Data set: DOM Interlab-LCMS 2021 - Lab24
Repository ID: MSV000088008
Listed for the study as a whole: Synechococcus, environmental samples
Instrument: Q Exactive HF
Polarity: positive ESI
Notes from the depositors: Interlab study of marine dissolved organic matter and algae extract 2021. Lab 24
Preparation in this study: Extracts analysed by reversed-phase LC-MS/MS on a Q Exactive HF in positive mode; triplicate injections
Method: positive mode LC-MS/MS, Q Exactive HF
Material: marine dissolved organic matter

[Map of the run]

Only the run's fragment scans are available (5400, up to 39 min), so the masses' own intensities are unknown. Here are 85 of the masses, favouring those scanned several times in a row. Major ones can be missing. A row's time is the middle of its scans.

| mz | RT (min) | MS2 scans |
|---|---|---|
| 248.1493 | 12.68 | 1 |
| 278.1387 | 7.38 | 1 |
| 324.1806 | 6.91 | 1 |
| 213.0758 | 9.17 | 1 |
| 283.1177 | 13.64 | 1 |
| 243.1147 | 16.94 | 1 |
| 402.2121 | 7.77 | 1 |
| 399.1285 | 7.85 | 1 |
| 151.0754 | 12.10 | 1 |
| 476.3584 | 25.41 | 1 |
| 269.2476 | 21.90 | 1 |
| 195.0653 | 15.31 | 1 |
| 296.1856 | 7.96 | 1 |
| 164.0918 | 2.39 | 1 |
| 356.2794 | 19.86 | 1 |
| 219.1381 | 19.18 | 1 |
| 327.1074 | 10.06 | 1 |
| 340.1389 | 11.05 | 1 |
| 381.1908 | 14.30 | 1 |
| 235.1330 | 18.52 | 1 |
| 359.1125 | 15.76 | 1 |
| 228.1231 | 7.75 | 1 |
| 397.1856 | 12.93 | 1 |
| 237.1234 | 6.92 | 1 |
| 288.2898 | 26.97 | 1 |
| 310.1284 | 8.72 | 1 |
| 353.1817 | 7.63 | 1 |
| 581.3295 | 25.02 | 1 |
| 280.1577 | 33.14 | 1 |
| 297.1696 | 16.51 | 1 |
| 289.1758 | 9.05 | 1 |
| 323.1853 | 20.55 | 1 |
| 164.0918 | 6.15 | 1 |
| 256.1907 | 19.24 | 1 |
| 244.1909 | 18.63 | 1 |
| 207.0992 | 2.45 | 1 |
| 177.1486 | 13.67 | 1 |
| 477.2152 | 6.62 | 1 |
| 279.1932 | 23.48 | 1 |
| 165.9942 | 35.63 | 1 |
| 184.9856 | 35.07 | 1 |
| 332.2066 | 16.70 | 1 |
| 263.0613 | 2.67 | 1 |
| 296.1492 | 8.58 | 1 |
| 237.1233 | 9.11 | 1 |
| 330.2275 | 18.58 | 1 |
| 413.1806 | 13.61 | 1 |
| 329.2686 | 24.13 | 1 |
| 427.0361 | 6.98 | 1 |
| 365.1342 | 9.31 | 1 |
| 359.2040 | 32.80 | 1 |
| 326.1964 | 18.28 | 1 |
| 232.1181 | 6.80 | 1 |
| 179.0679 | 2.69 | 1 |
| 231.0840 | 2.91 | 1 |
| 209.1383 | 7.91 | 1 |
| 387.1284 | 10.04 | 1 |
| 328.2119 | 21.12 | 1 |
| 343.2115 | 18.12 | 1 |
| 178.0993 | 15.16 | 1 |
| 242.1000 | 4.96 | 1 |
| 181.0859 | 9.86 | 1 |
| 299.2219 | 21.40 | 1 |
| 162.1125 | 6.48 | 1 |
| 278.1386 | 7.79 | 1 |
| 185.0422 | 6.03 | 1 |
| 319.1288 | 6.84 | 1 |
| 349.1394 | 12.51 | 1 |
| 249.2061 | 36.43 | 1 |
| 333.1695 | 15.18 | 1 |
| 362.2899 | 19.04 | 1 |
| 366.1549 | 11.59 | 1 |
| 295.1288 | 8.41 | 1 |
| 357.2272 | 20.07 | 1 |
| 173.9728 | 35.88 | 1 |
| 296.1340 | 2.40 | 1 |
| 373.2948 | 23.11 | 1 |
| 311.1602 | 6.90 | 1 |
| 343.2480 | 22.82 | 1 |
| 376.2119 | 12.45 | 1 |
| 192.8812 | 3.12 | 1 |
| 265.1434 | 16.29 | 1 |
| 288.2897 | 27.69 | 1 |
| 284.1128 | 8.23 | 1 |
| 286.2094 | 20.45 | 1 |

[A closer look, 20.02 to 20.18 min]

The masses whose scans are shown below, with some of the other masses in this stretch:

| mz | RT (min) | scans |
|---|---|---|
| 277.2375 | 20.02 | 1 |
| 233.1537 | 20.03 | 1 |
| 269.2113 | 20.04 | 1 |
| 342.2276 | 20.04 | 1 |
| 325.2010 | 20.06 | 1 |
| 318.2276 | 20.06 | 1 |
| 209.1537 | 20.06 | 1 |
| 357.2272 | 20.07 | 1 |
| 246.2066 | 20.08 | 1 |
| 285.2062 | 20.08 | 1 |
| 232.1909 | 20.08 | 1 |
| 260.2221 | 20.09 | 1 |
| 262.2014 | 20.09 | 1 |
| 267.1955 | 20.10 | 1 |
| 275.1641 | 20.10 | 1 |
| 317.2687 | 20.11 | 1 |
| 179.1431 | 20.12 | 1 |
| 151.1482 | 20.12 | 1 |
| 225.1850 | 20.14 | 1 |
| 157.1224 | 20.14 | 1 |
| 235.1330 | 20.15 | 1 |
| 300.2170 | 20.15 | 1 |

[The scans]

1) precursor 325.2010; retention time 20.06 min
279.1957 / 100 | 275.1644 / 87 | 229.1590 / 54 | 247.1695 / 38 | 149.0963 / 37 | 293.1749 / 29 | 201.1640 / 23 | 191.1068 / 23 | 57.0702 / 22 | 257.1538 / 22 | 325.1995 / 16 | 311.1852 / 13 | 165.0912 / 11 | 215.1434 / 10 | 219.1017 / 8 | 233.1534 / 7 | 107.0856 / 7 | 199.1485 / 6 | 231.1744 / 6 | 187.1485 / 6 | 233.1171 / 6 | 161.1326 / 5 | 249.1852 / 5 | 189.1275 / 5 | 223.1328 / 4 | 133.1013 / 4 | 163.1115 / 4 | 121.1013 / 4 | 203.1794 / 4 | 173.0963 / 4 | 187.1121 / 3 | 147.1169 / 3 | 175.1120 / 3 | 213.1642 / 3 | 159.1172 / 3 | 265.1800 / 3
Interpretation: Composition C18H29O5+; not identified further.
Peaks: m/z 57.0702 C4H9+ | m/z 107.0856 C8H11+ | m/z 121.1013 C9H13+ | m/z 133.1013 C10H13+ | m/z 149.0963 C10H13O+ | m/z 161.1326 C12H17+ | m/z 163.1115 C11H15O+ | m/z 165.0912 C10H13O2+ | m/z 187.1485 C14H19+ | m/z 189.1275 C13H17O+ | m/z 191.1068 C12H15O2+ | m/z 199.1485 C15H19+ | m/z 201.1640 C15H21+ | m/z 203.1794 C15H23+ | m/z 215.1434 C15H19O+ | m/z 223.1328 C13H19O3+ | m/z 229.1590 C16H21O+ | m/z 231.1744 C16H23O+ | m/z 233.1534 C15H21O2+ | m/z 247.1695 C16H23O2+ | m/z 249.1852 C16H25O2+ | m/z 257.1538 C17H21O2+ | m/z 275.1644 C17H23O3+ | m/z 279.1957 C17H27O3+ | m/z 293.1749 C17H25O4+ | m/z 311.1852 C17H27O5+ | m/z 325.1995 precursor

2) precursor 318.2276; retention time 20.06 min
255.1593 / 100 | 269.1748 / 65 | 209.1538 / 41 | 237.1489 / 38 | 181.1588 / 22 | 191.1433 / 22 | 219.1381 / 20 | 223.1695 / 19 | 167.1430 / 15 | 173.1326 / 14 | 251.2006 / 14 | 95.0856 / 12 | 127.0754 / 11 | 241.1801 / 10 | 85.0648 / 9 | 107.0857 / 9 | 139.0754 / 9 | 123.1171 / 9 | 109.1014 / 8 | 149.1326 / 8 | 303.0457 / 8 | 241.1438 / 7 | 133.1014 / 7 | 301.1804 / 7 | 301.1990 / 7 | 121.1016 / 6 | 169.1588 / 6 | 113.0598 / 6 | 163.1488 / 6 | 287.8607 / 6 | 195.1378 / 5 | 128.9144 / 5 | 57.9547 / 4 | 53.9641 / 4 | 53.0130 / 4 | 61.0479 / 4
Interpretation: Composition C16H32NO5+; not identified further.
Peaks: m/z 85.0648 C5H9O+ | m/z 95.0856 C7H11+ | m/z 107.0857 C8H11+ | m/z 109.1014 C8H13+ | m/z 113.0598 C6H9O2+ | m/z 121.1016 C9H13+ | m/z 123.1171 C9H15+ | m/z 127.0754 C7H11O2+ | m/z 133.1014 C10H13+ | m/z 139.0754 C8H11O2+ | m/z 149.1326 C11H17+ | m/z 163.1488 C12H19+ | m/z 167.1430 C11H19O+ | m/z 169.1588 C11H21O+ | m/z 173.1326 C13H17+ | m/z 181.1588 C12H21O+ | m/z 191.1433 C13H19O+ | m/z 209.1538 C13H21O2+ | m/z 219.1381 C14H19O2+ | m/z 223.1695 C14H23O2+ | m/z 237.1489 C14H21O3+ | m/z 241.1438 C13H21O4+ | m/z 241.1801 C14H25O3+ | m/z 255.1593 C14H23O4+ | m/z 269.1748 C15H25O4+

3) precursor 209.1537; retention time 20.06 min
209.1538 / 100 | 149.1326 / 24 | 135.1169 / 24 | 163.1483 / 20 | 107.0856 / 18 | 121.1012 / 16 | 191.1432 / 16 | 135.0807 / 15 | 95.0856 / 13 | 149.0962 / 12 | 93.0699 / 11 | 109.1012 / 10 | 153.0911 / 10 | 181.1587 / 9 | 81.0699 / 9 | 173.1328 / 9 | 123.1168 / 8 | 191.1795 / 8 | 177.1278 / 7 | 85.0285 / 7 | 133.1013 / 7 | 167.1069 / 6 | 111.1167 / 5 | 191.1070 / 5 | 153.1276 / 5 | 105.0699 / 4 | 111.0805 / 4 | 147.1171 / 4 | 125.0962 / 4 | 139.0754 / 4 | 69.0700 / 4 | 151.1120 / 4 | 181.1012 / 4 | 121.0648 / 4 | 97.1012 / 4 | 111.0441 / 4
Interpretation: Composition C13H21O2+; not identified further.
Peaks: m/z 69.0700 C5H9+ | m/z 81.0699 C6H9+ | m/z 85.0285 C4H5O2+ | m/z 93.0699 C7H9+ | m/z 95.0856 C7H11+ | m/z 97.1012 C7H13+ | m/z 105.0699 C8H9+ | m/z 107.0856 C8H11+ | m/z 109.1012 C8H13+ | m/z 111.0441 C6H7O2+ | m/z 111.0805 C7H11O+ | m/z 111.1167 C8H15+ | m/z 121.0648 C8H9O+ | m/z 121.1012 C9H13+ | m/z 123.1168 C9H15+ | m/z 125.0962 C8H13O+ | m/z 133.1013 C10H13+ | m/z 135.0807 C9H11O+ | m/z 135.1169 C10H15+ | m/z 139.0754 C8H11O2+ | m/z 147.1171 C11H15+ | m/z 149.0962 C10H13O+ | m/z 149.1326 C11H17+ | m/z 151.1120 C10H15O+ | m/z 153.0911 C9H13O2+ | m/z 153.1276 C10H17O+ | m/z 163.1483 C12H19+ | m/z 167.1069 C10H15O2+ | m/z 173.1328 C13H17+ | m/z 177.1278 C12H17O+ | m/z 181.1587 C12H21O+ | m/z 191.1432 C13H19O+ | m/z 209.1538 precursor

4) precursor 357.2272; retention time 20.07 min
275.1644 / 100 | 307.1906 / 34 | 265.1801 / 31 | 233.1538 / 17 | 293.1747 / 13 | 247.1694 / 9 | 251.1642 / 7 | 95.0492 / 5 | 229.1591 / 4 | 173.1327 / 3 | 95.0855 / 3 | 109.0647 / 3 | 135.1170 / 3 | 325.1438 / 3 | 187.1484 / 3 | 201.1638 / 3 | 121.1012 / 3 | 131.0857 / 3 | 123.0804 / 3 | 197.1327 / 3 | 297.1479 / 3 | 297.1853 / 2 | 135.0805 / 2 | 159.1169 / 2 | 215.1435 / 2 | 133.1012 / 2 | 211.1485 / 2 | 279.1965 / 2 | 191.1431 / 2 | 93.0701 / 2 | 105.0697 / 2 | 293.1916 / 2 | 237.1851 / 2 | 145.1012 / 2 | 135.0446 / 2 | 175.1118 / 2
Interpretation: C19H33O6+; most likely C19H32O6 as [M+H]+. No structure assigned.
Peaks: m/z 95.0492 C6H7O+ | m/z 247.1694 C16H23O2+ | m/z 251.1642 C15H23O3+ | m/z 265.1801 C16H25O3+ | m/z 275.1644 C17H23O3+ | m/z 293.1747 C17H25O4+ | m/z 307.1906 C18H27O4+

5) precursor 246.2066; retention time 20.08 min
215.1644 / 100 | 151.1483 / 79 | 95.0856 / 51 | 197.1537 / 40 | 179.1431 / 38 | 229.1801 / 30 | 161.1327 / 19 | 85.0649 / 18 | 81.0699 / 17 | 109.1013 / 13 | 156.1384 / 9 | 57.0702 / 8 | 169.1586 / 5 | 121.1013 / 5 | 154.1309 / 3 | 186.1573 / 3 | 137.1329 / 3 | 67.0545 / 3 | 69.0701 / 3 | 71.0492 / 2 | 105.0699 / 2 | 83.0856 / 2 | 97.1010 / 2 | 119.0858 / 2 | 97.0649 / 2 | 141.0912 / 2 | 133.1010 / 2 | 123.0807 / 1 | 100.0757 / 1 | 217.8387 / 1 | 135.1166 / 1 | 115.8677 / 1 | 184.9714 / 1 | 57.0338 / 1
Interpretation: Composition C13H28NO3+; not identified further.
Peaks: m/z 57.0702 C4H9+ | m/z 81.0699 C6H9+ | m/z 85.0649 C5H9O+ | m/z 95.0856 C7H11+ | m/z 109.1013 C8H13+ | m/z 121.1013 C9H13+ | m/z 151.1483 C11H19+ | m/z 156.1384 C9H18NO+ | m/z 161.1327 C12H17+ | m/z 169.1586 C11H21O+ | m/z 179.1431 C12H19O+ | m/z 197.1537 C12H21O2+ | m/z 215.1644 C12H23O3+ | m/z 229.1801 C13H25O3+

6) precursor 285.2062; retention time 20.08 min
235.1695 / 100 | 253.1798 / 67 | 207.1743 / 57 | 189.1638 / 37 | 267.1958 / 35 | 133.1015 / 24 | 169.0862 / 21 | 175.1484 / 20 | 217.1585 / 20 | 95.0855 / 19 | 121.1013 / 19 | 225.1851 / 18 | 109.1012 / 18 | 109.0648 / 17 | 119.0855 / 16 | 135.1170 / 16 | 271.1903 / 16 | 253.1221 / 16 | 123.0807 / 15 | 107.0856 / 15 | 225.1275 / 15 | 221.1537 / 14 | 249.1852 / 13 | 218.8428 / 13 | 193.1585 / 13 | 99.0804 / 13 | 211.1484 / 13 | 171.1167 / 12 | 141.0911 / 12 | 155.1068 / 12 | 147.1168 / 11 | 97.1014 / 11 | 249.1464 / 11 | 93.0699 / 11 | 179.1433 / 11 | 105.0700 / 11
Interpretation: C16H29O4+; most likely C16H28O4 as [M+H]+. No structure assigned.
Peaks: m/z 93.0699 C7H9+ | m/z 95.0855 C7H11+ | m/z 97.1014 C7H13+ | m/z 99.0804 C6H11O+ | m/z 105.0700 C8H9+ | m/z 107.0856 C8H11+ | m/z 109.0648 C7H9O+ | m/z 109.1012 C8H13+ | m/z 119.0855 C9H11+ | m/z 121.1013 C9H13+ | m/z 123.0807 C8H11O+ | m/z 133.1015 C10H13+ | m/z 135.1170 C10H15+ | m/z 141.0911 C8H13O2+ | m/z 147.1168 C11H15+ | m/z 155.1068 C9H15O2+ | m/z 169.0862 C9H13O3+ | m/z 171.1167 C13H15+ | m/z 175.1484 C13H19+ | m/z 179.1433 C12H19O+ | m/z 189.1638 C14H21+ | m/z 193.1585 C13H21O+ | m/z 207.1743 C14H23O+ | m/z 217.1585 C15H21O+ | m/z 221.1537 C14H21O2+ | m/z 225.1851 C14H25O2+ | m/z 235.1695 C15H23O2+ | m/z 249.1852 C16H25O2+ | m/z 253.1798 C15H25O3+ | m/z 267.1958 C16H27O3+ | m/z 271.1903 C15H27O4+

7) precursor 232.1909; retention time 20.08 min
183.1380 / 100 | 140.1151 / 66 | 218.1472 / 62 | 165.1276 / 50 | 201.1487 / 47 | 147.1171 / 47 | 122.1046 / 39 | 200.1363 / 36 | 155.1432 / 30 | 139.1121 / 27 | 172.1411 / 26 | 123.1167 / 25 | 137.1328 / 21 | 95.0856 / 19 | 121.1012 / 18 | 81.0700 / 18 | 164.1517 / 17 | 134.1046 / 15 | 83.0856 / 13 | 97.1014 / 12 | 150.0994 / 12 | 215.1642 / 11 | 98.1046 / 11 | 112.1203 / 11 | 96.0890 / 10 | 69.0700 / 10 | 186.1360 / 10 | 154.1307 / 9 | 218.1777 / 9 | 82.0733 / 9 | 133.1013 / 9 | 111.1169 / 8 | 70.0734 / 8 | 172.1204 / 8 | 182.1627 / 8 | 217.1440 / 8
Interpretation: C12H26NO3+; most likely C12H22O3 as [M+NH4]+. No structure assigned.
Peaks: m/z 69.0700 C5H9+ | m/z 81.0700 C6H9+ | m/z 83.0856 C6H11+ | m/z 95.0856 C7H11+ | m/z 97.1014 C7H13+ | m/z 111.1169 C8H15+ | m/z 121.1012 C9H13+ | m/z 123.1167 C9H15+ | m/z 133.1013 C10H13+ | m/z 137.1328 C10H17+ | m/z 139.1121 C9H15O+ | m/z 147.1171 C11H15+ | m/z 155.1432 C10H19O+ | m/z 165.1276 C11H17O+ | m/z 183.1380 C11H19O2+ | m/z 201.1487 C11H21O3+ | m/z 215.1642 C12H23O3+

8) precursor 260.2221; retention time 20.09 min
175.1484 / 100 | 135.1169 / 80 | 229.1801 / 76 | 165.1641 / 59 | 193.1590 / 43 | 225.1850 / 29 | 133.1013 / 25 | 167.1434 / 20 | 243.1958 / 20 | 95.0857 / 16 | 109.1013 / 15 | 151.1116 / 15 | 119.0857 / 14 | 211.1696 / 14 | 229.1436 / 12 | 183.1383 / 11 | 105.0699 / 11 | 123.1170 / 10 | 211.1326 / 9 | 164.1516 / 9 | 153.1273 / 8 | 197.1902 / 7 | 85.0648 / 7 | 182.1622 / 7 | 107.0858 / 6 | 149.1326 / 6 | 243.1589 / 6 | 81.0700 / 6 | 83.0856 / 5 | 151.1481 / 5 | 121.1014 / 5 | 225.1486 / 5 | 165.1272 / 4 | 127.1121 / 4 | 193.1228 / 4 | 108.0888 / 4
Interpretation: Composition C14H30NO3+; not identified further. Likely class: Fatty Acyls.
Peaks: m/z 81.0700 C6H9+ | m/z 83.0856 C6H11+ | m/z 85.0648 C5H9O+ | m/z 95.0857 C7H11+ | m/z 105.0699 C8H9+ | m/z 107.0858 C8H11+ | m/z 109.1013 C8H13+ | m/z 119.0857 C9H11+ | m/z 121.1014 C9H13+ | m/z 123.1170 C9H15+ | m/z 133.1013 C10H13+ | m/z 135.1169 C10H15+ | m/z 149.1326 C11H17+ | m/z 151.1481 C11H19+ | m/z 165.1272 C11H17O+ | m/z 165.1641 C12H21+ | m/z 167.1434 C11H19O+ | m/z 175.1484 C13H19+ | m/z 183.1383 C11H19O2+ | m/z 193.1590 C13H21O+ | m/z 197.1902 C13H25O+ | m/z 211.1696 C13H23O2+ | m/z 225.1850 C14H25O2+ | m/z 229.1801 C13H25O3+ | m/z 243.1958 C14H27O3+

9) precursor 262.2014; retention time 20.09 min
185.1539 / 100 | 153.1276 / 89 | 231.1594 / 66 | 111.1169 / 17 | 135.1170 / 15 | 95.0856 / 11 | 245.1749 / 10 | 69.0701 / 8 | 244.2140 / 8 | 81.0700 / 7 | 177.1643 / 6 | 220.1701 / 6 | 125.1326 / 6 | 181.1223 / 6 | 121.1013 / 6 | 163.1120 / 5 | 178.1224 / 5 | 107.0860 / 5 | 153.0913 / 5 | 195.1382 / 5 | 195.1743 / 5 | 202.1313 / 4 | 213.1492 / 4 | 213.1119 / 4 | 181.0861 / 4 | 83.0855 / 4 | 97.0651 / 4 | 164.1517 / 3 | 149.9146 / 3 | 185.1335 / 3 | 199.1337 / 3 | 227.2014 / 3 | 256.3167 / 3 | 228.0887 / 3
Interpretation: C13H28NO4+; most likely C13H24O4 as [M+NH4]+. No structure assigned.
Peaks: m/z 69.0701 C5H9+ | m/z 81.0700 C6H9+ | m/z 95.0856 C7H11+ | m/z 107.0860 C8H11+ | m/z 111.1169 C8H15+ | m/z 121.1013 C9H13+ | m/z 125.1326 C9H17+ | m/z 135.1170 C10H15+ | m/z 153.1276 C10H17O+ | m/z 163.1120 C11H15O+ | m/z 178.1224 C11H16NO+ | m/z 181.1223 C11H17O2+ | m/z 185.1539 C11H21O2+ | m/z 195.1382 C12H19O2+ | m/z 213.1492 C12H21O3+ | m/z 231.1594 C12H23O4+ | m/z 245.1749 C13H25O4+

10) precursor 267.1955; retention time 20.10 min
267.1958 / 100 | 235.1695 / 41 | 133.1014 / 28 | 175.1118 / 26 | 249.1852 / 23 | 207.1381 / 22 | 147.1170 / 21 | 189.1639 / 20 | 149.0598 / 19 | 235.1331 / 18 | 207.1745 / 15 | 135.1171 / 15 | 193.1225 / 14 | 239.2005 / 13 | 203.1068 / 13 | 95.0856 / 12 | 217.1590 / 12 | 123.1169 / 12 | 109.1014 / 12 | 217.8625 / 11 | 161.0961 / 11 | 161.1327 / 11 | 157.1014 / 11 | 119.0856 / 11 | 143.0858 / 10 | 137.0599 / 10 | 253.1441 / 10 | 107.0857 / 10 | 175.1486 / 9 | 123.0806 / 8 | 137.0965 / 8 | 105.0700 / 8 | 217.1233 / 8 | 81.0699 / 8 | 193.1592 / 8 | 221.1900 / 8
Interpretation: Composition C16H27O3+; not identified further.
Peaks: m/z 81.0699 C6H9+ | m/z 95.0856 C7H11+ | m/z 105.0700 C8H9+ | m/z 107.0857 C8H11+ | m/z 109.1014 C8H13+ | m/z 119.0856 C9H11+ | m/z 123.0806 C8H11O+ | m/z 123.1169 C9H15+ | m/z 133.1014 C10H13+ | m/z 135.1171 C10H15+ | m/z 137.0599 C8H9O2+ | m/z 137.0965 C9H13O+ | m/z 143.0858 C11H11+ | m/z 147.1170 C11H15+ | m/z 161.1327 C12H17+ | m/z 175.1486 C13H19+ | m/z 189.1639 C14H21+ | m/z 193.1225 C12H17O2+ | m/z 193.1592 C13H21O+ | m/z 207.1381 C13H19O2+ | m/z 207.1745 C14H23O+ | m/z 217.1590 C15H21O+ | m/z 221.1900 C15H25O+ | m/z 235.1695 C15H23O2+ | m/z 239.2005 C15H27O2+ | m/z 249.1852 C16H25O2+ | m/z 267.1958 precursor

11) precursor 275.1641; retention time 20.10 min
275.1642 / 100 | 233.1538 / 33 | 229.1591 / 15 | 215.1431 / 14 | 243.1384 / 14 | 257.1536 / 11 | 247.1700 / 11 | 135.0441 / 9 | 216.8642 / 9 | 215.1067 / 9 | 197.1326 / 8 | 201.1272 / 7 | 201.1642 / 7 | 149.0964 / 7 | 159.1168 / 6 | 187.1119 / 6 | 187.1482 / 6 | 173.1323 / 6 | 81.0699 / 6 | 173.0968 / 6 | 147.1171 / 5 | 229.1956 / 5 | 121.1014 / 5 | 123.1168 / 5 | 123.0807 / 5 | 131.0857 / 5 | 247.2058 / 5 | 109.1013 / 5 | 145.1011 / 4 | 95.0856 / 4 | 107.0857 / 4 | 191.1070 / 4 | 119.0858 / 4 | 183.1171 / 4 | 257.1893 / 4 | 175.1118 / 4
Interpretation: Composition C17H23O3+; not identified further.
Peaks: m/z 81.0699 C6H9+ | m/z 95.0856 C7H11+ | m/z 107.0857 C8H11+ | m/z 109.1013 C8H13+ | m/z 119.0858 C9H11+ | m/z 121.1014 C9H13+ | m/z 123.0807 C8H11O+ | m/z 123.1168 C9H15+ | m/z 131.0857 C10H11+ | m/z 135.0441 C8H7O2+ | m/z 145.1011 C11H13+ | m/z 147.1171 C11H15+ | m/z 149.0964 C10H13O+ | m/z 159.1168 C12H15+ | m/z 173.0968 C12H13O+ | m/z 173.1323 C13H17+ | m/z 175.1118 C12H15O+ | m/z 183.1171 C14H15+ | m/z 187.1119 C13H15O+ | m/z 187.1482 C14H19+ | m/z 191.1070 C12H15O2+ | m/z 197.1326 C15H17+ | m/z 201.1272 C14H17O+ | m/z 201.1642 C15H21+ | m/z 215.1067 C14H15O2+ | m/z 215.1431 C15H19O+ | m/z 229.1591 C16H21O+ | m/z 233.1538 C15H21O2+ | m/z 243.1384 C16H19O2+ | m/z 247.1700 C16H23O2+ | m/z 257.1536 C17H21O2+ | m/z 275.1642 precursor

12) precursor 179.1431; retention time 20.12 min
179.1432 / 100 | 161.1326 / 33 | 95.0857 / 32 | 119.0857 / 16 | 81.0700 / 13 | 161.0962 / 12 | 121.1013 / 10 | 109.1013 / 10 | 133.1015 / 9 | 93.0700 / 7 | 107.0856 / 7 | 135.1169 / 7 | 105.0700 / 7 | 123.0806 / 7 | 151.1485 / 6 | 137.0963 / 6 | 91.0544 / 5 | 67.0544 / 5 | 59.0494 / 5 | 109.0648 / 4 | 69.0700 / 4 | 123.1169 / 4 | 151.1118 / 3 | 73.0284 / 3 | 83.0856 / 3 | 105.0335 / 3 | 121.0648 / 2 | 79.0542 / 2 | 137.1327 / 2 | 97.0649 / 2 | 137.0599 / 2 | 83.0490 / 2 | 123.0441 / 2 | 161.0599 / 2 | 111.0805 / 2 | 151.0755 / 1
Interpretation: Composition C12H19O+; not identified further.
Peaks: m/z 59.0494 C3H7O+ | m/z 67.0544 C5H7+ | m/z 69.0700 C5H9+ | m/z 79.0542 C6H7+ | m/z 81.0700 C6H9+ | m/z 83.0490 C5H7O+ | m/z 83.0856 C6H11+ | m/z 91.0544 C7H7+ | m/z 93.0700 C7H9+ | m/z 95.0857 C7H11+ | m/z 97.0649 C6H9O+ | m/z 105.0700 C8H9+ | m/z 107.0856 C8H11+ | m/z 109.0648 C7H9O+ | m/z 109.1013 C8H13+ | m/z 111.0805 C7H11O+ | m/z 119.0857 C9H11+ | m/z 121.0648 C8H9O+ | m/z 121.1013 C9H13+ | m/z 123.0806 C8H11O+ | m/z 123.1169 C9H15+ | m/z 133.1015 C10H13+ | m/z 135.1169 C10H15+ | m/z 137.0963 C9H13O+ | m/z 137.1327 C10H17+ | m/z 151.1118 C10H15O+ | m/z 151.1485 C11H19+ | m/z 161.1326 C12H17+ | m/z 179.1432 precursor

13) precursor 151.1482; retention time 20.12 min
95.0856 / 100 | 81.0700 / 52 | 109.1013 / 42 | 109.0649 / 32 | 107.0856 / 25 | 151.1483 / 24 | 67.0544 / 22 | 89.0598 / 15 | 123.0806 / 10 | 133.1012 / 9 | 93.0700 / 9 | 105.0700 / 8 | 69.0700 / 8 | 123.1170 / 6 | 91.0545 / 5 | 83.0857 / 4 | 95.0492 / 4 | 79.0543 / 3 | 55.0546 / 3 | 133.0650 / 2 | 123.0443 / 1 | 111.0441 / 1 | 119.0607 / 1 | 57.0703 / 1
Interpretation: Composition C11H19+; not identified further.
Peaks: m/z 67.0544 C5H7+ | m/z 69.0700 C5H9+ | m/z 81.0700 C6H9+ | m/z 83.0857 C6H11+ | m/z 93.0700 C7H9+ | m/z 95.0856 C7H11+ | m/z 107.0856 C8H11+ | m/z 109.1013 C8H13+ | m/z 123.1170 C9H15+ | m/z 151.1483 precursor

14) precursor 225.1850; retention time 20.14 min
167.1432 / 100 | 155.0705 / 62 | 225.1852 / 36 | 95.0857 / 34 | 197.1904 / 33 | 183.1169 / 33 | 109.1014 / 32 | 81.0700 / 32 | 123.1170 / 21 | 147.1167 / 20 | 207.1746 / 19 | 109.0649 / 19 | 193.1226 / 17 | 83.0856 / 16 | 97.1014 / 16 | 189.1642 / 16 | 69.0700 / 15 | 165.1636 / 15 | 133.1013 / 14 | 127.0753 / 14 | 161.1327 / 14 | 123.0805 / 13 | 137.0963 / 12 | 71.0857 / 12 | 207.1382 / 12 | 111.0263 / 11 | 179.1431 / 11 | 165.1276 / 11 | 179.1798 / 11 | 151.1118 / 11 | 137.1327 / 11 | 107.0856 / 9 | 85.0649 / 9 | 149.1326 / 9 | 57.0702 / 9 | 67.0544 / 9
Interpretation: Composition C14H25O2+; not identified further.
Peaks: m/z 57.0702 C4H9+ | m/z 67.0544 C5H7+ | m/z 69.0700 C5H9+ | m/z 71.0857 C5H11+ | m/z 81.0700 C6H9+ | m/z 83.0856 C6H11+ | m/z 85.0649 C5H9O+ | m/z 95.0857 C7H11+ | m/z 97.1014 C7H13+ | m/z 107.0856 C8H11+ | m/z 109.0649 C7H9O+ | m/z 109.1014 C8H13+ | m/z 123.0805 C8H11O+ | m/z 123.1170 C9H15+ | m/z 127.0753 C7H11O2+ | m/z 137.0963 C9H13O+ | m/z 137.1327 C10H17+ | m/z 147.1167 C11H15+ | m/z 149.1326 C11H17+ | m/z 151.1118 C10H15O+ | m/z 161.1327 C12H17+ | m/z 165.1276 C11H17O+ | m/z 165.1636 C12H21+ | m/z 167.1432 C11H19O+ | m/z 179.1431 C12H19O+ | m/z 179.1798 C13H23+ | m/z 189.1642 C14H21+ | m/z 197.1904 C13H25O+ | m/z 207.1746 C14H23O+ | m/z 225.1852 precursor

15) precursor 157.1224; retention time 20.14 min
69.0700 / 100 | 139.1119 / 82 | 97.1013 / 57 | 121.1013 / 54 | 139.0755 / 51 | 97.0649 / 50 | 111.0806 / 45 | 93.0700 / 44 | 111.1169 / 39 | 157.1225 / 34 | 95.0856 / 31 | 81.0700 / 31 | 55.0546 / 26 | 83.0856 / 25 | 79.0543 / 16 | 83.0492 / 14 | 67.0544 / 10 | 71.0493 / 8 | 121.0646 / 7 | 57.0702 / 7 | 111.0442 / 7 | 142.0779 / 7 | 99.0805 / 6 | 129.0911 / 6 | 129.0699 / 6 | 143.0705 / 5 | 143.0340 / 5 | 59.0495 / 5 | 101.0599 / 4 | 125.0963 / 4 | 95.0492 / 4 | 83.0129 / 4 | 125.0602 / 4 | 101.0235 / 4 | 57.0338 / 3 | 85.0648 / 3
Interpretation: C9H17O2+; most likely C9H16O2 as [M+H]+. No structure assigned. Likely class: Lactones.
Peaks: m/z 55.0546 C4H7+ | m/z 57.0702 C4H9+ | m/z 59.0495 C3H7O+ | m/z 67.0544 C5H7+ | m/z 69.0700 C5H9+ | m/z 71.0493 C4H7O+ | m/z 79.0543 C6H7+ | m/z 81.0700 C6H9+ | m/z 83.0492 C5H7O+ | m/z 83.0856 C6H11+ | m/z 93.0700 C7H9+ | m/z 95.0492 C6H7O+ | m/z 95.0856 C7H11+ | m/z 97.0649 C6H9O+ | m/z 97.1013 C7H13+ | m/z 99.0805 C6H11O+ | m/z 101.0599 C5H9O2+ | m/z 111.0806 C7H11O+ | m/z 111.1169 C8H15+ | m/z 121.1013 C9H13+ | m/z 125.0963 C8H13O+ | m/z 129.0911 C7H13O2+ | m/z 139.1119 C9H15O+ | m/z 157.1225 precursor
Structure candidates for C9H16O2 [M+H]+, most likely first: 0.03 Hept-trans-2-en-1-yl acetate, CCCCC=CCOC(C)=O | 0.03 hex-2-en-1-yl propanoate, CCCC=CCOC(=O)CC | 0.03 Delta-nonalactone, CCCCC1CCCC(=O)O1 | 0.03 Allyl hexanoate, C=CCOC(=O)CCCCC | 0.88 none of these

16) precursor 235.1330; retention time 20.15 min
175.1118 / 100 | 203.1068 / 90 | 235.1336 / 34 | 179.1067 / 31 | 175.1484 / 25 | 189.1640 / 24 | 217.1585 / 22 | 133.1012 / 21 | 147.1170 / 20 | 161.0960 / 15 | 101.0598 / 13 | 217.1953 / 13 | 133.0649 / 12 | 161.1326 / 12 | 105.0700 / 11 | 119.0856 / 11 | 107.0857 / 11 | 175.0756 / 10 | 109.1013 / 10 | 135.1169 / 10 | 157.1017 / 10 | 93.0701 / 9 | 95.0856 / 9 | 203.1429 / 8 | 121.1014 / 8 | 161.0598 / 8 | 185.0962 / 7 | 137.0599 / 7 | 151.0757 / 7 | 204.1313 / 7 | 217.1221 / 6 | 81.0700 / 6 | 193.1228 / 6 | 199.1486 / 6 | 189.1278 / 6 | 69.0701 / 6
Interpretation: Composition C14H19O3+; not identified further.
Peaks: m/z 69.0701 C5H9+ | m/z 81.0700 C6H9+ | m/z 93.0701 C7H9+ | m/z 95.0856 C7H11+ | m/z 101.0598 C5H9O2+ | m/z 105.0700 C8H9+ | m/z 107.0857 C8H11+ | m/z 109.1013 C8H13+ | m/z 119.0856 C9H11+ | m/z 121.1014 C9H13+ | m/z 133.0649 C9H9O+ | m/z 133.1012 C10H13+ | m/z 135.1169 C10H15+ | m/z 137.0599 C8H9O2+ | m/z 147.1170 C11H15+ | m/z 151.0757 C9H11O2+ | m/z 157.1017 C12H13+ | m/z 161.0598 C10H9O2+ | m/z 161.0960 C11H13O+ | m/z 161.1326 C12H17+ | m/z 175.0756 C11H11O2+ | m/z 175.1118 C12H15O+ | m/z 179.1067 C11H15O2+ | m/z 185.0962 C13H13O+ | m/z 189.1278 C13H17O+ | m/z 193.1228 C12H17O2+ | m/z 203.1068 C13H15O2+ | m/z 217.1221 C14H17O2+ | m/z 235.1336 precursor

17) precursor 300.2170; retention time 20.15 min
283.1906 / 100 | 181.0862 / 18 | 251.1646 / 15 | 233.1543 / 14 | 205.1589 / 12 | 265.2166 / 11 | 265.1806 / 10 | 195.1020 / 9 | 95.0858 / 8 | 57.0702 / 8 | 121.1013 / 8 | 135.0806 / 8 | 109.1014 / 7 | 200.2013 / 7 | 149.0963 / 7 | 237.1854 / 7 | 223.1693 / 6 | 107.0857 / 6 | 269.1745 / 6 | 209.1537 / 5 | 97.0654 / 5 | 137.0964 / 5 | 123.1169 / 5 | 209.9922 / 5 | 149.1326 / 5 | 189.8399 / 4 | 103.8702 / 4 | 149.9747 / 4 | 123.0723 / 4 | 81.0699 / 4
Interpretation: Composition C16H30NO4+; not identified further.
Peaks: m/z 57.0702 C4H9+ | m/z 81.0699 C6H9+ | m/z 95.0858 C7H11+ | m/z 97.0654 C6H9O+ | m/z 107.0857 C8H11+ | m/z 109.1014 C8H13+ | m/z 121.1013 C9H13+ | m/z 123.1169 C9H15+ | m/z 135.0806 C9H11O+ | m/z 137.0964 C9H13O+ | m/z 149.0963 C10H13O+ | m/z 149.1326 C11H17+ | m/z 200.2013 C12H26NO+ | m/z 205.1589 C14H21O+ | m/z 209.1537 C13H21O2+ | m/z 223.1693 C14H23O2+ | m/z 233.1543 C15H21O2+ | m/z 237.1854 C15H25O2+ | m/z 251.1646 C15H23O3+ | m/z 265.1806 C16H25O3+ | m/z 269.1745 C15H25O4+ | m/z 283.1906 C16H27O4+

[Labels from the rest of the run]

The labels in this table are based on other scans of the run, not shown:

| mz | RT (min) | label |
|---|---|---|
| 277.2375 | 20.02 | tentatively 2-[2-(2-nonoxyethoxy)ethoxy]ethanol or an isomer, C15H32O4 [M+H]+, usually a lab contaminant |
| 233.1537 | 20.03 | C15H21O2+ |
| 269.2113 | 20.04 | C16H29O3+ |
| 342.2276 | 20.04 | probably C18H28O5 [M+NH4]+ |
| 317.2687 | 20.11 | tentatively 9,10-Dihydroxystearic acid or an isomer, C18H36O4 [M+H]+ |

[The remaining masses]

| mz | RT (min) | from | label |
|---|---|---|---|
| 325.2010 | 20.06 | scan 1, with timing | probably [M+H]+ of the molecule that gives 342.2276 (C18H28O5) |
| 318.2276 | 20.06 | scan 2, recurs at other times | C16H32NO5+ (perhaps background, or a peak's tail) |
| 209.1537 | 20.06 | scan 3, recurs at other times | C13H21O2+ (perhaps background, or a peak's tail) |
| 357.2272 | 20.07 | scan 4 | probably C19H32O6 [M+H]+ |
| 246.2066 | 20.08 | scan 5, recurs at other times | C13H28NO3+ (perhaps background, or a peak's tail) |
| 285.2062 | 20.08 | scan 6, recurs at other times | probably C16H28O4 [M+H]+ (perhaps background, or a peak's tail) |
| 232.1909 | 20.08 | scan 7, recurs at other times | probably C12H22O3 [M+NH4]+ (perhaps background, or a peak's tail) |
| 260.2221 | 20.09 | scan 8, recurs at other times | C14H30NO3+ (perhaps background, or a peak's tail) |
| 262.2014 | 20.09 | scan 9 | probably C13H24O4 [M+NH4]+ |
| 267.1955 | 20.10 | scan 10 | C16H27O3+ |
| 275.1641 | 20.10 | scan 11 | C17H23O3+ |
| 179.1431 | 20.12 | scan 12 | C12H19O+ |
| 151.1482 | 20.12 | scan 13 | C11H19+ |
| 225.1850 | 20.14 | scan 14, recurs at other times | C14H25O2+ (perhaps background, or a peak's tail) |
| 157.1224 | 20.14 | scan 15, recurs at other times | probably C9H16O2 [M+H]+ (perhaps background, or a peak's tail) |
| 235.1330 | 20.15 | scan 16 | C14H19O3+ |
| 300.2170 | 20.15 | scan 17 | C16H30NO4+, in a PEG-type series, so probably a contaminant |

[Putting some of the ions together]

- At 20.04 min, 2 masses probably come from one molecule, C18H28O5: 342.2276 [M+NH4]+ and 325.2010 [M+H]+.